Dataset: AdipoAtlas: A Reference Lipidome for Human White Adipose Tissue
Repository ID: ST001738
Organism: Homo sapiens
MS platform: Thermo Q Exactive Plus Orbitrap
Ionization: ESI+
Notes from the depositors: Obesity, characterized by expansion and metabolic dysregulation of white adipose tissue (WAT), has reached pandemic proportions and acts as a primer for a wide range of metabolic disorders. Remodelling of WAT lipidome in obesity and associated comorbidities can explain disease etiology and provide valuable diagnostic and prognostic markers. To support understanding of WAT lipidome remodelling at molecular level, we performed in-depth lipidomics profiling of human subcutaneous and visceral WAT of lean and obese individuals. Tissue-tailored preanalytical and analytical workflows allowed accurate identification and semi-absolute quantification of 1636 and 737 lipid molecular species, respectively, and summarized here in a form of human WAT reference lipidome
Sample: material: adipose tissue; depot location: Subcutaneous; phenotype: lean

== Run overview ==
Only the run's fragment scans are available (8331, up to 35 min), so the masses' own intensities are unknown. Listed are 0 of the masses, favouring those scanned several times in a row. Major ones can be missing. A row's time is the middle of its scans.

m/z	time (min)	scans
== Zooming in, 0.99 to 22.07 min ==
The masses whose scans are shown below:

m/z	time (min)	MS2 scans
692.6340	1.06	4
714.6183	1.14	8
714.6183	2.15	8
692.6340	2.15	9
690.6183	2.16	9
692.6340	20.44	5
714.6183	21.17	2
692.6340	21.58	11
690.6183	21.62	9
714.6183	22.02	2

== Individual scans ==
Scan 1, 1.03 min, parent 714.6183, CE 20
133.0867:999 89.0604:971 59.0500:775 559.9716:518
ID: Ion formula probably C47H81NNaO2+. This ion alone may not settle the call. Estimated probability 0.69.
Peak assignments:
  59.0500: C3H7O+

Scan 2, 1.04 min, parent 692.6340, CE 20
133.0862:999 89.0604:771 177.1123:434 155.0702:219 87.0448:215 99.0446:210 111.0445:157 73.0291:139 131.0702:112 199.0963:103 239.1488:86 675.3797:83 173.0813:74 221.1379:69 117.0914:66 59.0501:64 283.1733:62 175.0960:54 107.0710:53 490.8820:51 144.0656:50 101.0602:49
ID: Ion formula probably C47H82NO2+. This scan alone may not settle the call. Some main peaks are unassigned, so the spectrum may be mixed.

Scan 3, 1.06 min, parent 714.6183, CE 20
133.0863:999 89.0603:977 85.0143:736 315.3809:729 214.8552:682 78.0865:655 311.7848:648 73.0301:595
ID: Ion formula probably C47H81NNaO2+. This ion alone may not settle the call. Some main peaks are unassigned, so the spectrum may be mixed.

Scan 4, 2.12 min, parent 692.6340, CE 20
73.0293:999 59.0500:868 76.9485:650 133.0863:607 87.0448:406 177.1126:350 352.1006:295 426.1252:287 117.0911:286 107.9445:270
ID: Tentatively the lipid CE 20:3 (C47H78O2, [M+NH4]+). This scan alone may not settle the call. Estimated probability 0.69.
Peak assignments:
  59.0500: C3H7O+
  73.0293: C3H5O2+
  87.0448: C4H7O2+
  117.0911: C6H13O2+

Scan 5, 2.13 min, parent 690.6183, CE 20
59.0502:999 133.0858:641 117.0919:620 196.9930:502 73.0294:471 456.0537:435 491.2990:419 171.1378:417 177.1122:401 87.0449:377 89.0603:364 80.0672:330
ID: Ion formula probably C47H80NO2+. Estimated probability 0.60.
Peak assignments:
  59.0502: C3H7O+
  73.0294: C3H5O2+
  87.0449: C4H7O2+
  117.0919: C6H13O2+
  171.1378: C10H19O2+
Candidates for C47H76O2 [M+NH4]+, with the chance of each:
  CCC=CCC=CCC=CCC=CCCCCCC(=O)OC1CCC2(C)C(=CCC3C2CCC2(C)C(C(C)CCC(C)C(C)C)CCC32)C1: 0.17
  SE 29:1/18:4, CCC=CCC=CCC=CCC=CCCCCC(=O)OC1CCC2(C)C(=CCC3C2CCC2(C)C(C(C)CCC(CC)C(C)C)CCC32)C1: 0.08
  not listed: 0.75

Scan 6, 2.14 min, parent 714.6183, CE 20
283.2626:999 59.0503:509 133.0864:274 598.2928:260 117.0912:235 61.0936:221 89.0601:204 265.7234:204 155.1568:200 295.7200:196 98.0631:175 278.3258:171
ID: Ion formula probably C47H81NNaO2+. This ion alone may not settle the call. Estimated probability 0.70.
Peak assignments:
  59.0503: C3H7O+
  117.0912: C6H13O2+
  283.2626: C18H35O2+

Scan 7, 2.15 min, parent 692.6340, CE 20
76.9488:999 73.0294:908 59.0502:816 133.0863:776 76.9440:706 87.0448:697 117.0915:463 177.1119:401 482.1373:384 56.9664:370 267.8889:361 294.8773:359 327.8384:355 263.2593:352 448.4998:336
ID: Ion formula probably C47H82NO2+.

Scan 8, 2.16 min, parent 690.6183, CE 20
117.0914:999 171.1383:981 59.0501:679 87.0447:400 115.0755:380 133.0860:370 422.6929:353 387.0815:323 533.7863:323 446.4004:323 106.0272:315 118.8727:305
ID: Ion formula probably C47H80NO2+. This scan alone may not settle the call. Estimated probability 0.73.
Peak assignments:
  59.0501: C3H7O+
  87.0447: C4H7O2+
  115.0755: C6H11O2+
  117.0914: C6H13O2+
  171.1383: C10H19O2+
  446.4004: C29H52NO2+

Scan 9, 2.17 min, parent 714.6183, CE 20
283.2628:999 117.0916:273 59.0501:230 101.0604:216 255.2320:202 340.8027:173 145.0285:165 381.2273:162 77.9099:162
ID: Ion formula probably C47H81NNaO2+. This ion alone may not settle the call. Estimated probability 0.69.
Peak assignments:
  59.0501: C3H7O+
  101.0604: C5H9O2+
  117.0916: C6H13O2+
  145.0285: C9H5O2+
  255.2320: C16H31O2+
  283.2628: C18H35O2+

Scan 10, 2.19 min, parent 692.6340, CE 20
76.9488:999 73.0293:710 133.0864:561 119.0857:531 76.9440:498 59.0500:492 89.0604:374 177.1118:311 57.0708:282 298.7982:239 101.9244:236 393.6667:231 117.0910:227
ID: Ion formula probably C47H82NO2+. This scan alone may not settle the call.

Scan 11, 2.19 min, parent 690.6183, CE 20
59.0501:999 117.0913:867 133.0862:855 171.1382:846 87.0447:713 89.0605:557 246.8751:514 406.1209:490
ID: Ion formula probably C47H80NO2+. Estimated probability 0.60.
Peak assignments:
  59.0501: C3H7O+
  87.0447: C4H7O2+
  117.0913: C6H13O2+
  171.1382: C10H19O2+
Candidates for C47H76O2 [M+NH4]+, with the chance of each:
  CCC=CCC=CCC=CCC=CCCCCCC(=O)OC1CCC2(C)C(=CCC3C2CCC2(C)C(C(C)CCC(C)C(C)C)CCC32)C1: 0.18
  SE 29:1/18:4, CCC=CCC=CCC=CCC=CCCCCC(=O)OC1CCC2(C)C(=CCC3C2CCC2(C)C(C(C)CCC(CC)C(C)C)CCC32)C1: 0.08
  not listed: 0.74

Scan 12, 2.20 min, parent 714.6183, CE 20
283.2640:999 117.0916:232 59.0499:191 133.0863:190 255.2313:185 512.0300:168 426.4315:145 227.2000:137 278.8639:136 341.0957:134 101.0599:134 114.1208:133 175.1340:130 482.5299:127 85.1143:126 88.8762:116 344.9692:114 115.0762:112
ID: Ion formula probably C47H81NNaO2+. This ion alone may not settle the call. Estimated probability 0.62.
Peak assignments:
  59.0499: C3H7O+
  101.0599: C5H9O2+
  115.0762: C6H11O2+
  117.0916: C6H13O2+
  227.2000: C14H27O2+
  255.2313: C16H31O2+
  283.2640: C18H35O2+
  426.4315: C27H56NO2+
  482.5299: C32H68NO+

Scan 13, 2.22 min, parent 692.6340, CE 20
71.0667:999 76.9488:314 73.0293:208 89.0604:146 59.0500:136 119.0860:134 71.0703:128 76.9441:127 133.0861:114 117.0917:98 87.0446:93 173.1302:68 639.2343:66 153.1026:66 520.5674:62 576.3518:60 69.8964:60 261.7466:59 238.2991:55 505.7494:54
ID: Ion formula probably C47H82NO2+. This scan alone may not settle the call.

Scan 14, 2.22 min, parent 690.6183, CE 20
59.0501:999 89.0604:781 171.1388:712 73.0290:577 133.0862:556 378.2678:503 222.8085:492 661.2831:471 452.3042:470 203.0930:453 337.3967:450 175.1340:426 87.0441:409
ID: Ion formula probably C47H80NO2+. This scan alone may not settle the call. Estimated probability 0.73.
Peak assignments:
  59.0501: C3H7O+
  73.0290: C3H5O2+
  87.0441: C4H7O2+
  171.1388: C10H19O2+

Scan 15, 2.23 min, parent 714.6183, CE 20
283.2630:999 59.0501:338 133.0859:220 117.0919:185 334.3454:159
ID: Ion formula probably C47H81NNaO2+. This ion alone may not settle the call. Estimated probability 0.70.
Peak assignments:
  59.0501: C3H7O+
  117.0919: C6H13O2+
  283.2630: C18H35O2+

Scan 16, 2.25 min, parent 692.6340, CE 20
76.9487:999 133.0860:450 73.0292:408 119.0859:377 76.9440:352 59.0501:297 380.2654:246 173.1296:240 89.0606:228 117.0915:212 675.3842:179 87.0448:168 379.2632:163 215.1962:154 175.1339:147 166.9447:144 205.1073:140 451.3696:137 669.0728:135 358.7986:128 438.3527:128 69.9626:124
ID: Ion formula probably C47H82NO2+.

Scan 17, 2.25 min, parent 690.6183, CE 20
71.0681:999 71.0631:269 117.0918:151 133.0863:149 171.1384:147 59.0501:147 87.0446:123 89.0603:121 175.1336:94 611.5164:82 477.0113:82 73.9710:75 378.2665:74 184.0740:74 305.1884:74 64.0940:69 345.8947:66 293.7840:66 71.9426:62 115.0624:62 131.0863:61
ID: Ion formula probably C47H80NO2+. This scan alone may not settle the call.

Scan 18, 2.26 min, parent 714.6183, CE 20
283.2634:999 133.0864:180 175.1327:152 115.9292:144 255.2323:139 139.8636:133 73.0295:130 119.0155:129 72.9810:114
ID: Ion formula probably C47H81NNaO2+. This ion alone may not settle the call. Estimated probability 0.52.
Peak assignments:
  73.0295: C3H5O2+
  255.2323: C16H31O2+
  283.2634: C18H35O2+

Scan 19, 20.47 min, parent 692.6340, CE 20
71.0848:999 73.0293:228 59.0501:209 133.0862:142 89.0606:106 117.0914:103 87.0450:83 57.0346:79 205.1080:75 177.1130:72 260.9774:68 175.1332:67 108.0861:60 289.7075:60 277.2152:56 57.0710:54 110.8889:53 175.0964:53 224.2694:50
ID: Ion C47H82NO2+, likely [M+NH4]+ of C47H78O2; structure open. Estimated probability 0.76.
Peak assignments:
  57.0346: C3H5O+
  57.0710: C4H9+
  59.0501: C3H7O+
  71.0848: C5H11+
  73.0293: C3H5O2+
  87.0450: C4H7O2+
  117.0914: C6H13O2+
  277.2152: C18H29O2+
Candidates for C47H78O2 [M+NH4]+, with the chance of each:
  CCCCCC=CCC=CCC=CCCCCC(=O)OC1CCC2(C)C(=CCC3C2CCC2(C)C(C(C)CCC(CC)C(C)C)CCC32)C1: 0.08
  CCC=CCC=CCC=CCCCCCCCCC(=O)OC1CCC2(C)C(=CCC3C2CCC2(C)C(C(C)CCC(C)C(C)C)CCC32)C1: 0.03
  not listed: 0.89

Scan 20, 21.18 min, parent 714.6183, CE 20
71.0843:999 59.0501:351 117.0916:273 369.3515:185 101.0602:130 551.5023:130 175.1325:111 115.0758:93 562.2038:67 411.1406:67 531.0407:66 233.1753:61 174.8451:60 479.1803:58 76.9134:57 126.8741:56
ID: Tentatively the lipid CE 22:6 (C49H76O2, [M+NH4]+). This scan alone may not settle the call. Estimated probability 0.52.
Peak assignments:
  59.0501: C3H7O+
  71.0843: C5H11+
  101.0602: C5H9O2+
  115.0758: C6H11O2+
  117.0916: C6H13O2+
  369.3515: C27H45+

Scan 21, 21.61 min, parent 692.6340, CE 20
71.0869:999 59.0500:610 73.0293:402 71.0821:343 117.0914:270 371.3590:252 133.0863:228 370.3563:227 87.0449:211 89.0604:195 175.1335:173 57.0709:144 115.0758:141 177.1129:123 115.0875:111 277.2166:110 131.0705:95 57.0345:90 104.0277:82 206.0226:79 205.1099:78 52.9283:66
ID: Ion formula probably C47H82NO2+. Estimated probability 0.70.
Peak assignments:
  57.0345: C3H5O+
  57.0709: C4H9+
  59.0500: C3H7O+
  71.0869: C5H11+
  73.0293: C3H5O2+
  87.0449: C4H7O2+
  115.0758: C6H11O2+
  117.0914: C6H13O2+
  277.2166: C18H29O2+
Candidates for C47H78O2 [M+NH4]+, with the chance of each:
  CCCCCC=CCC=CCC=CCCCCC(=O)OC1CCC2(C)C(=CCC3C2CCC2(C)C(C(C)CCC(CC)C(C)C)CCC32)C1: 0.10
  not listed: 0.90

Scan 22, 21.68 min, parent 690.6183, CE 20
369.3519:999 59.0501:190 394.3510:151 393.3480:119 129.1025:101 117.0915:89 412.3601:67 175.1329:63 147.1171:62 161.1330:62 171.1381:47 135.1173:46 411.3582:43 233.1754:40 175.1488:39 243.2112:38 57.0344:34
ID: Probably CE 20:4, C47H76O2, as [M+NH4]+. Estimated probability 0.86.
Peak assignments:
  59.0501: C3H7O+
  117.0915: C6H13O2+
  135.1173: C10H15+
  147.1171: C11H15+
  161.1330: C12H17+
  171.1381: C10H19O2+
  369.3519: C27H45+
  393.3480: C29H45+
  411.3582: C29H47O+
  412.3601: C28H46NO+

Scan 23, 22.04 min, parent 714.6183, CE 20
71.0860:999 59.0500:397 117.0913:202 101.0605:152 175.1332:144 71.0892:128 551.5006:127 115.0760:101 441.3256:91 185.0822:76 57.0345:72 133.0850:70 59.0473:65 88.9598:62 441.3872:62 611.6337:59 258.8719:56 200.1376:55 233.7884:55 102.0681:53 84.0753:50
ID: Ion formula probably C47H81NNaO2+. This ion alone may not settle the call. Estimated probability 0.58.
Peak assignments:
  57.0345: C3H5O+
  59.0500: C3H7O+
  71.0860: C5H11+
  101.0605: C5H9O2+
  115.0760: C6H11O2+
  117.0913: C6H13O2+

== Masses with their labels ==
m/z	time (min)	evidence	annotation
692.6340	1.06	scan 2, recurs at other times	tentatively C47H82NO2+ (the spectrum may be mixed) (perhaps background, or a peak's tail)
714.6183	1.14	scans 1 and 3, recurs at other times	tentatively C47H81NNaO2+ (perhaps background, or a peak's tail)
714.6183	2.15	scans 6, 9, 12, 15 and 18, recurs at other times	tentatively C47H81NNaO2+ (perhaps background, or a peak's tail)
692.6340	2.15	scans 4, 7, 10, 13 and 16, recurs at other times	tentatively CE 20:3, C47H78O2 [M+NH4]+ (perhaps background, or a peak's tail)
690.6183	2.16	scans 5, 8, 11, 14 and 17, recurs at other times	tentatively C47H80NO2+ (perhaps background, or a peak's tail)
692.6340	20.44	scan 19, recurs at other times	probably C47H78O2 [M+NH4]+ (perhaps background, or a peak's tail)
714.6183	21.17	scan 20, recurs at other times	tentatively CE 22:6, C49H76O2 [M+NH4]+ (perhaps background, or a peak's tail)
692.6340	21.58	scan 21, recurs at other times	tentatively C47H82NO2+ (perhaps background, or a peak's tail)
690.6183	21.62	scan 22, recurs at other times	likely CE 20:4, C47H76O2 [M+NH4]+ (perhaps background, or a peak's tail)
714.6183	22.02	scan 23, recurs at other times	tentatively C47H81NNaO2+ (perhaps background, or a peak's tail)